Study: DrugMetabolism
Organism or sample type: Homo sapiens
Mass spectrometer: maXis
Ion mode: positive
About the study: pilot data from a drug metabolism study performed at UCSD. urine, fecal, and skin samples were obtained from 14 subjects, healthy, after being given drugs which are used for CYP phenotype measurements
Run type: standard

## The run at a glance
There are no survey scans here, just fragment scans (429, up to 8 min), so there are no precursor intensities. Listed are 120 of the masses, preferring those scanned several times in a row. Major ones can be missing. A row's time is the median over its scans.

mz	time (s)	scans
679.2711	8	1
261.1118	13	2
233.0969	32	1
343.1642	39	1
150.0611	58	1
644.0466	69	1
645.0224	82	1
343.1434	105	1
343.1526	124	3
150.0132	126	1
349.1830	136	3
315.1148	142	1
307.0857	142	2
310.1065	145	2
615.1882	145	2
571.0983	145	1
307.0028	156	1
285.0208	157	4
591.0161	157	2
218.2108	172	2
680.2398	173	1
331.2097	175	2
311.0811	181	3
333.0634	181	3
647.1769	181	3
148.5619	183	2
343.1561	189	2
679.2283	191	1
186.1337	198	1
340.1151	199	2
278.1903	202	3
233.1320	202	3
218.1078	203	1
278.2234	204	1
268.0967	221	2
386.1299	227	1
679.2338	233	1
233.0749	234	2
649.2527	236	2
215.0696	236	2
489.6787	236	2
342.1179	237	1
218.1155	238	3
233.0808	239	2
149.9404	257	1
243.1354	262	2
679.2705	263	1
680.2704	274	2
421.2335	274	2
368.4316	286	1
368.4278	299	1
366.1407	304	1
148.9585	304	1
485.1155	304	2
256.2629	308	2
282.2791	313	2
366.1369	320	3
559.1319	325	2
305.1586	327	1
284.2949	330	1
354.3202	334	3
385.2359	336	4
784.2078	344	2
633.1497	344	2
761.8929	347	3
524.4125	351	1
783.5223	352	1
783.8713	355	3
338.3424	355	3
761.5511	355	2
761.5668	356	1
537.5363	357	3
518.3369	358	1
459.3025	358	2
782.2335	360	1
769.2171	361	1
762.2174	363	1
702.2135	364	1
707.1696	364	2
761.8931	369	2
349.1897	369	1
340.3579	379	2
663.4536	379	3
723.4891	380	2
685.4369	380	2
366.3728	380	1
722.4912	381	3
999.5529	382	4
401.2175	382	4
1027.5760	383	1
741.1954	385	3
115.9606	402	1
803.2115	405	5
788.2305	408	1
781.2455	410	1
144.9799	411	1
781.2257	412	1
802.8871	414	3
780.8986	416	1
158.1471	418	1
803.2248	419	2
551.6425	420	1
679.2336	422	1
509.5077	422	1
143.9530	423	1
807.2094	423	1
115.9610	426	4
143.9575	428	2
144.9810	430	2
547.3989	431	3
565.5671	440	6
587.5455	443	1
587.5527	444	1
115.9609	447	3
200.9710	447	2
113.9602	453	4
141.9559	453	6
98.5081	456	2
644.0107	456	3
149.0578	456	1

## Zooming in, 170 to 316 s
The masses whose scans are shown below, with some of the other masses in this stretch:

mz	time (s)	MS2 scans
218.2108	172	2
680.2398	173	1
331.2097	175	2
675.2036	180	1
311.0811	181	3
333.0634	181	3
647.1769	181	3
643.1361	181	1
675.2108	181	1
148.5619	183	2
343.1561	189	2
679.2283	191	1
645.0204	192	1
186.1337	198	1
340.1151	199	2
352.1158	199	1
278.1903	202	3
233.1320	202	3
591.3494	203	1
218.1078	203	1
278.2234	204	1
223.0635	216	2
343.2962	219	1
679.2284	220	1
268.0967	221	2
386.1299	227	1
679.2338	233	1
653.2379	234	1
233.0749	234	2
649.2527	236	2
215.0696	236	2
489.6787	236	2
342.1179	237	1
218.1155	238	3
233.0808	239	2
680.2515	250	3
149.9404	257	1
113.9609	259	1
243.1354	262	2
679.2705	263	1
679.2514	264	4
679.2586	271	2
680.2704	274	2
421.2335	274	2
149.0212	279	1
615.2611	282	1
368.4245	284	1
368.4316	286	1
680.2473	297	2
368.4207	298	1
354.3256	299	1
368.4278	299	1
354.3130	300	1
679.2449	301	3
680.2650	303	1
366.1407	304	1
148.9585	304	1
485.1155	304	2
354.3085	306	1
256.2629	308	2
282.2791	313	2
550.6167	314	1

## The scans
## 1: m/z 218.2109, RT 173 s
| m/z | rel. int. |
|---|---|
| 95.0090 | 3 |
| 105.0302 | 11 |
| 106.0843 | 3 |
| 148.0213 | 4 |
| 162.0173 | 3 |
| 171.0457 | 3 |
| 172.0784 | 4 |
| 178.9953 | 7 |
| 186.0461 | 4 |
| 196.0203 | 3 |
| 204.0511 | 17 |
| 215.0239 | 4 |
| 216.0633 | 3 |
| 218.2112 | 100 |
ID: Best ion formula, uncertain: C12H28NO2+. A better scan would help confirm this.

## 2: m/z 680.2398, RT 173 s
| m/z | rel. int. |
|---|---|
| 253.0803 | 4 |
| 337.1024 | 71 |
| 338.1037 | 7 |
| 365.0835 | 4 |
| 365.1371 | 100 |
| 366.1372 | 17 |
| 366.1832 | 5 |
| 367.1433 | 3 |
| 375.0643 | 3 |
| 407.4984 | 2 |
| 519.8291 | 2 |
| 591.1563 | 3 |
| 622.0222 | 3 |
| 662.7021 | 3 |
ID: Formula candidates: C28H42NO18+ 0.31. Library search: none.

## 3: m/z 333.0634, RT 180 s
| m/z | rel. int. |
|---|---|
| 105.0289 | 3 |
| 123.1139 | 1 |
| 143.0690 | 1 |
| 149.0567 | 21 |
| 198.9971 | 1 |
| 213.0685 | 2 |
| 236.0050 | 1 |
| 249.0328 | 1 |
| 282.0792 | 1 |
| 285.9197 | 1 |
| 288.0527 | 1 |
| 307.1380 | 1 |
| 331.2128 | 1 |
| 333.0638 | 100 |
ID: [M+Na]+ of C12H14N4O4S; best candidate, uncertain: Sulfadimethoxine, COc1cc(NS(=O)(=O)c2ccc(N)cc2)nc(OC)n1. This ion alone may not settle the call.
Annotated peaks: 143.0690 C7H11O3+ (C5H3N4NaOS lost); 213.0685 C9H13N2O2S+ (C3HN2NaO2 lost); 249.0328 C11H9N2O3S+ (CH5N2NaO lost); 333.0638 C12H14N4NaO4S+ (precursor)

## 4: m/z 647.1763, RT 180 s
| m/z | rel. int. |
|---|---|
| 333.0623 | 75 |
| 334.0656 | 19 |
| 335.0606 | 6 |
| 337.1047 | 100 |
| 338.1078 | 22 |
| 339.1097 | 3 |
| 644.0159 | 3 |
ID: Formula candidates: C34H31O13+ 0.19. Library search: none.

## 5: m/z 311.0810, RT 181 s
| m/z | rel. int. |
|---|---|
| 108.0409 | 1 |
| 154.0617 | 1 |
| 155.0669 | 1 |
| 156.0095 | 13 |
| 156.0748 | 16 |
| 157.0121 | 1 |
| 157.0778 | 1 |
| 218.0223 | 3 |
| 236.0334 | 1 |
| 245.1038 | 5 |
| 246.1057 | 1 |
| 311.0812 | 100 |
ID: Elutes with scan 3, and the two masses fit one molecule, C12H14N4O4S, as [M+Na]+ there and [M+H]+ here. Neutral formula C12H14N4O4S ([M+H]+); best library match Sulfadimethoxine, SMILES COc1cc(NS(=O)(=O)c2ccc(N)cc2)nc(OC)n1.
Annotated peaks: 156.0748 C6H10N3O2+ from *Nc1cc(OC)nc(OC)n1; 218.0223 C6H8N3O4S+ from *S(=O)(=O)Nc1cc(OC)nc(OC)n1; 245.1038 C12H13N4O2+ (H2O2S lost); 311.0812 C12H15N4O4S+ (precursor)

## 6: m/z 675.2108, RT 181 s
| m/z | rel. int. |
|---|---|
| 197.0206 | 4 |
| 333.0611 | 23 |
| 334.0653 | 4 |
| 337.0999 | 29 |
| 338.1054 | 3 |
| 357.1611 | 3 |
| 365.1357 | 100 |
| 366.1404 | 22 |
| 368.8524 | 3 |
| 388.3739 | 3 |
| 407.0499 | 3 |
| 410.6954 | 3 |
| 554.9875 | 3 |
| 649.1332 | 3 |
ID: Formula candidates: C36H35O13+ 0.10. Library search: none.

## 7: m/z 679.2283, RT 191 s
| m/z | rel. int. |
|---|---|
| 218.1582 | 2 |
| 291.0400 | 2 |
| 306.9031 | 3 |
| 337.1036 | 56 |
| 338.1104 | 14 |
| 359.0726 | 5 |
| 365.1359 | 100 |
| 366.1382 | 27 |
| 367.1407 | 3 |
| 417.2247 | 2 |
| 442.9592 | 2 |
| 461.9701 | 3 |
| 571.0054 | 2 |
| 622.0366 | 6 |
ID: Formula candidates: C32H39O16+ 0.16. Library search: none.

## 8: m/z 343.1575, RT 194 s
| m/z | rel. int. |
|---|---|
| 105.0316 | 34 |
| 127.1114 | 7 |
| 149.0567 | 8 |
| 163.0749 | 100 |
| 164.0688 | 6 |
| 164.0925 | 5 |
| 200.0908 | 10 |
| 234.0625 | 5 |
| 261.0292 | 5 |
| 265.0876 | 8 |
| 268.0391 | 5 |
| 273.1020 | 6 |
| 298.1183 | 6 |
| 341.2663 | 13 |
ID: [M+H]+ of C20H22O5; best candidate, uncertain: Di(propylene glycol) dibenzoate, CC(COCC(C)OC(=O)c1ccccc1)OC(=O)c1ccccc1. A better scan would help confirm this.
Structure candidates for C20H22O5 [M+H]+, most likely first: Di(propylene glycol) dibenzoate, CC(COCC(C)OC(=O)c1ccccc1)OC(=O)c1ccccc1, p=0.55; 2-(2-benzoyloxypropoxy)propyl benzoate, CC(COC(=O)c1ccccc1)OCC(C)OC(=O)c1ccccc1, p=0.10; 3-(3-benzoyloxypropoxy)propyl benzoate, O=C(OCCCOCCCOC(=O)c1ccccc1)c1ccccc1, p=0.09; 2-(1-benzoyloxypropan-2-yloxy)propyl benzoate, CC(COC(=O)c1ccccc1)OC(C)COC(=O)c1ccccc1, p=0.08; none of these, p=0.18
Annotated peaks: 105.0316 C7H5O+; 127.1114 C8H15O+; 163.0749 C10H11O2+ (C10H12O3 lost); 265.0876 C17H13O3+

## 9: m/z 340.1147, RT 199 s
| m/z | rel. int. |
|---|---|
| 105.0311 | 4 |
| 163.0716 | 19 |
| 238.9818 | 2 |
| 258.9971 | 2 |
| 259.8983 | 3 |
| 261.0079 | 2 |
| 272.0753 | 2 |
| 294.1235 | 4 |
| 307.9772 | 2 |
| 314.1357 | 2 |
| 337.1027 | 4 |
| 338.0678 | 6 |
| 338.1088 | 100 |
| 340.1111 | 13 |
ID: Best ion formula, uncertain: C17H19NNaO5+. This ion alone may not settle the call. Some main peaks are unassigned, so the spectrum may be mixed.

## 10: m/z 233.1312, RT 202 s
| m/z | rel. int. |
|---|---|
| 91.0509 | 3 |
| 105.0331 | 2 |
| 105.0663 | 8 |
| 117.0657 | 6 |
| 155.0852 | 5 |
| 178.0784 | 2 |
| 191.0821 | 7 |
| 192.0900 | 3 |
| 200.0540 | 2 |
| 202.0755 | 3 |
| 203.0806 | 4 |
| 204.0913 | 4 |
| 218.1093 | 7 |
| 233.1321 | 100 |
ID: The ion is C18H17+. A better scan would help confirm this.

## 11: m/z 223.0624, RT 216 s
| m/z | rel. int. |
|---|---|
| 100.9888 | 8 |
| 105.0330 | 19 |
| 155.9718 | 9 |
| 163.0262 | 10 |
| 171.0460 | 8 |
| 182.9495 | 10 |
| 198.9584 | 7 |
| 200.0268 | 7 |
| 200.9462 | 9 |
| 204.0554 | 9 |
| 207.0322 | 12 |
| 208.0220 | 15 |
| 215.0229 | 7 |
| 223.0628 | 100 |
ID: Reads as siloxane background ion. A better scan would help confirm this.

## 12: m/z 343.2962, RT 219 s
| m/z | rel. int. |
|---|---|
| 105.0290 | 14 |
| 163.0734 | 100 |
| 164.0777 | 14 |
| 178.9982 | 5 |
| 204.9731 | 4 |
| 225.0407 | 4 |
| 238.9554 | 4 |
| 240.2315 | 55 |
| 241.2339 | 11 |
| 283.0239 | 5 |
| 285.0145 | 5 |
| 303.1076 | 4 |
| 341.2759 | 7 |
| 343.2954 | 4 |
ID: The ion is C19H39N2O3+. Class: Carboxylic acids and derivatives. A better scan would help confirm this.
Annotated peaks: 105.0290 C2H5N2O3+; 163.0734 C10H11O2+; 240.2315 C15H30NO+ (C4H9NO2 lost); 343.2954 C19H39N2O3+ (precursor)

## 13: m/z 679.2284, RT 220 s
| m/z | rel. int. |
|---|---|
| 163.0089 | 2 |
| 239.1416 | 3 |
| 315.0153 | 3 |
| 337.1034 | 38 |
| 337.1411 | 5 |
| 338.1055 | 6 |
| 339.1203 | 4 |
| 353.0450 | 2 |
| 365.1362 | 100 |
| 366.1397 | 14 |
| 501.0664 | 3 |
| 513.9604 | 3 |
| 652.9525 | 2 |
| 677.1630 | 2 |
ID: Formula candidates: C26H39N4O17+ 0.08. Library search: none.

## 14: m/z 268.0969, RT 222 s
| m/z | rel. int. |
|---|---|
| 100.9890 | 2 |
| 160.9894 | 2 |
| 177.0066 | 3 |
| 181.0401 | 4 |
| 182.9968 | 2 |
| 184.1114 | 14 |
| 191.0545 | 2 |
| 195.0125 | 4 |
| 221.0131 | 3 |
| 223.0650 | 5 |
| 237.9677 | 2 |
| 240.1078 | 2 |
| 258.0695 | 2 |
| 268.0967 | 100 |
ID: Best ion formula, uncertain: C16H14NO3+. A better scan would help confirm this.

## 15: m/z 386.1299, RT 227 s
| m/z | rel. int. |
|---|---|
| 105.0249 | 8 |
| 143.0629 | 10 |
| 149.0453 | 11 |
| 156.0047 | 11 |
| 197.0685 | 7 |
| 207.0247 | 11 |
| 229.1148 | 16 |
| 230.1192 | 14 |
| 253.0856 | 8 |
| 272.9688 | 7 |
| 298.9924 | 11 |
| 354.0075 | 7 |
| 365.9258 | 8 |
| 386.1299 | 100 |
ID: Best ion formula, uncertain: C20H18F2N3O3+.

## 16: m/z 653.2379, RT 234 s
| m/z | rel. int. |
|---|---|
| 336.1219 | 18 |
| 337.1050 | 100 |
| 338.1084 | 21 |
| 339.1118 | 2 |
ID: Formula candidates: C38H37O10+ 0.19; C26H41N2O17+ 0.16. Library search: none.

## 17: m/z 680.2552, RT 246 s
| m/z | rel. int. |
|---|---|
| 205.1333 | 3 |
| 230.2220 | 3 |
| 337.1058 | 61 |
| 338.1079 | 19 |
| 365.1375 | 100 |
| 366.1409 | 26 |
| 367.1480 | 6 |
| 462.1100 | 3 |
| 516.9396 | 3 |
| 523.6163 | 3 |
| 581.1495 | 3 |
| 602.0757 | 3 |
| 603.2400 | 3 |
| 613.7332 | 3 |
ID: Formula candidates: C32H42NO15+ 0.19. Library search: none.

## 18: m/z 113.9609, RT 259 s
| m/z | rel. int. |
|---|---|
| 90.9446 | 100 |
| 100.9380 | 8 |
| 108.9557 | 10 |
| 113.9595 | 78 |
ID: Reads as inorganic or metal-containing ion.

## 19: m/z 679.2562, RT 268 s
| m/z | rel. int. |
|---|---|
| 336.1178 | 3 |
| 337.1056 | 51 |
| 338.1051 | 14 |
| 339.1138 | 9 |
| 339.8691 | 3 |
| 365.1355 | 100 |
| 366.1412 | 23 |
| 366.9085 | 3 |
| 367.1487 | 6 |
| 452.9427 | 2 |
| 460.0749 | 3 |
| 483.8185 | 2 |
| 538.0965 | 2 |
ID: Best ion formula, uncertain: C38H40NaO10+. This ion alone may not settle the call.

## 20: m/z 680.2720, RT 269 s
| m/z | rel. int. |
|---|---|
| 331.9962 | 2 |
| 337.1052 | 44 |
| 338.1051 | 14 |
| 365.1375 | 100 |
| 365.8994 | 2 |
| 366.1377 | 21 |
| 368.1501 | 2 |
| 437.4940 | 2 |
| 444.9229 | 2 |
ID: Formula candidates: C36H42NO12+ 0.11. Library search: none.

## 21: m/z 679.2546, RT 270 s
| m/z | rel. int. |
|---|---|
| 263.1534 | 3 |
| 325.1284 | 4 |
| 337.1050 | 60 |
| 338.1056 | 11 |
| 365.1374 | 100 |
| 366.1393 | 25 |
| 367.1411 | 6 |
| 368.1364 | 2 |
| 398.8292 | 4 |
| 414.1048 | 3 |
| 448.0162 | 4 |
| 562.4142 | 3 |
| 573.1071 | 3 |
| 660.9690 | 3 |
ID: Best ion formula, uncertain: C38H40NaO10+. This ion alone may not settle the call.

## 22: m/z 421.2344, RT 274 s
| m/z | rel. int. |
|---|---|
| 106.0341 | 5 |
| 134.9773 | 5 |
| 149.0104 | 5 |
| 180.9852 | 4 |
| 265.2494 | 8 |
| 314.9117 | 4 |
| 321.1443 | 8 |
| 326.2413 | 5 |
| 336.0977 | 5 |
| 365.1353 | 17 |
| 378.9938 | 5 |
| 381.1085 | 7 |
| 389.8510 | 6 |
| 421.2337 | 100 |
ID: Best ion formula, uncertain: C18H39NaO7P+. A better scan would help confirm this.

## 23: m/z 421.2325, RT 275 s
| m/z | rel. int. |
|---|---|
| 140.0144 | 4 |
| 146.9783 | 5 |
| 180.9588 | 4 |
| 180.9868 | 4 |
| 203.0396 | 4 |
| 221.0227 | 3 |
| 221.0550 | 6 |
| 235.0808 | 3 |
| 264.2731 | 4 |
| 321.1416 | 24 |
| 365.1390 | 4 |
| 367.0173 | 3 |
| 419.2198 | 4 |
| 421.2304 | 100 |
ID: [M+Na]+ of C18H39O7P; probably Tri(butoxyethyl)phosphate, CCCCOCCOP(=O)(OCCOCCCC)OCCOCCCC or a near isomer.

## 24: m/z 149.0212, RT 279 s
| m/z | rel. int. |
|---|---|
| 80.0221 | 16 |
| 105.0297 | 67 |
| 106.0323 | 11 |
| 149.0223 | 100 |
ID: Best ion formula, uncertain: C6H6NaO3+.
Annotated peaks: 105.0297 C5H6NaO+ (CO2 lost)

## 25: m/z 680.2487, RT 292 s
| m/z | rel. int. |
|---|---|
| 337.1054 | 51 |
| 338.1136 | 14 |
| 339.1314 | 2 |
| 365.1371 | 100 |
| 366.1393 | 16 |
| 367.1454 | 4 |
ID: Formula candidates: C39H38NO10+ 0.21. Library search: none.

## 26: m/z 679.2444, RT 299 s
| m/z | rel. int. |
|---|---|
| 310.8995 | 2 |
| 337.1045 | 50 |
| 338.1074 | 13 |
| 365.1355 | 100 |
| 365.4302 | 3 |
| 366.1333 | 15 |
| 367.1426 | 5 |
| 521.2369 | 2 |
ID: Formula: undetermined. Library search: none.

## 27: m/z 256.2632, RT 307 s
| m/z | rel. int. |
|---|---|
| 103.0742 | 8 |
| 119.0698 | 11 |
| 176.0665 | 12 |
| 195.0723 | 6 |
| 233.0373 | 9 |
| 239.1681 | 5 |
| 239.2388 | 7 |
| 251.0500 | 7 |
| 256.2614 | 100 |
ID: Best ion formula, uncertain: C16H34NO+.

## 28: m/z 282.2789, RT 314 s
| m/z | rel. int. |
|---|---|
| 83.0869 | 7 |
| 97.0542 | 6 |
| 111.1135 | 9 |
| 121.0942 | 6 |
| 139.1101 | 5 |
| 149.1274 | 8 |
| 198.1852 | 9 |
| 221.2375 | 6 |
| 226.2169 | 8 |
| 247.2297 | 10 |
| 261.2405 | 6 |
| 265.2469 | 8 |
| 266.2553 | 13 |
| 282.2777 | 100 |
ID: Best ion formula, uncertain: C18H36NO+.

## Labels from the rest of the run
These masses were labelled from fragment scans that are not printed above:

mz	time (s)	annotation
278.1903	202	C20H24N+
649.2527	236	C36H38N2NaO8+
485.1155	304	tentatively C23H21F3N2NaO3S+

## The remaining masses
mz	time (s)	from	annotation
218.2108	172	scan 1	tentatively C12H28NO2+
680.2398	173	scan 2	not assigned
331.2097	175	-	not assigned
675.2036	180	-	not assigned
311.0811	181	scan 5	putatively Sulfadimethoxine, C12H14N4O4S [M+H]+, often an added standard
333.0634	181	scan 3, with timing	probably [M+Na]+ of the molecule that gives 311.0811 (putatively Sulfadimethoxine), often an added standard
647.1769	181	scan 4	not assigned
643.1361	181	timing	probably [2M+Na]+ of the molecule that gives 311.0811 (putatively Sulfadimethoxine), often an added standard
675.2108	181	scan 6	not assigned
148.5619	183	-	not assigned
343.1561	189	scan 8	tentatively Di(propylene glycol) dibenzoate, C20H22O5 [M+H]+, usually a lab contaminant
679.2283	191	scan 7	not assigned
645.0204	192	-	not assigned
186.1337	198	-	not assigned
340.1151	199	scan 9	tentatively C17H19NNaO5+ (the spectrum may be mixed)
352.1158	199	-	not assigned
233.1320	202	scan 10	probably C18H17+
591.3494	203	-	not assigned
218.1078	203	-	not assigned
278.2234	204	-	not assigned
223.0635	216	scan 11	probably a siloxane background ion
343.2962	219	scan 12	probably C19H39N2O3+
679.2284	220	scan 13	not assigned
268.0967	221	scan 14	tentatively C16H14NO3+
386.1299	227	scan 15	tentatively C20H18F2N3O3+
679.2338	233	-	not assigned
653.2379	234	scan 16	not assigned
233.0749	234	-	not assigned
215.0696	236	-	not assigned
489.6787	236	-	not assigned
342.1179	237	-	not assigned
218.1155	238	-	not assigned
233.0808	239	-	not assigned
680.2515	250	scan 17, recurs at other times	not assigned (perhaps background, or a peak's tail)
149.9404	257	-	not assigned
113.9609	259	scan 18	probably an inorganic or metal-containing ion
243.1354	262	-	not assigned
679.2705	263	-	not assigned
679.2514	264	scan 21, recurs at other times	tentatively C38H40NaO10+ (perhaps background, or a peak's tail)
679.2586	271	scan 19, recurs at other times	tentatively C38H40NaO10+ (perhaps background, or a peak's tail)
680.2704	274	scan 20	not assigned
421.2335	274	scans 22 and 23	likely Tri(butoxyethyl)phosphate or an isomer, C18H39O7P [M+Na]+, usually a lab contaminant
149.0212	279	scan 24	tentatively C6H6NaO3+
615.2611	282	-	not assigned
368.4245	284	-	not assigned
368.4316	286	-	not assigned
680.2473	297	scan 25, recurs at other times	not assigned (perhaps background, or a peak's tail)
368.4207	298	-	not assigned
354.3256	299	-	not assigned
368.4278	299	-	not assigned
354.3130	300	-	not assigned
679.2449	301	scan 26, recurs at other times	not assigned (perhaps background, or a peak's tail)
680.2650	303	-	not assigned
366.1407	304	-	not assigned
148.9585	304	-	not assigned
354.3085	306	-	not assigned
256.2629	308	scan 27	tentatively C16H34NO+
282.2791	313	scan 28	tentatively C18H36NO+
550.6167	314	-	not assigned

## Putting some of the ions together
- At 181 s, 3 masses probably come from one molecule, putatively Sulfadimethoxine (C12H14N4O4S), often an added standard: 311.0811 [M+H]+, 333.0634 [M+Na]+ and 643.1361 [2M+Na]+.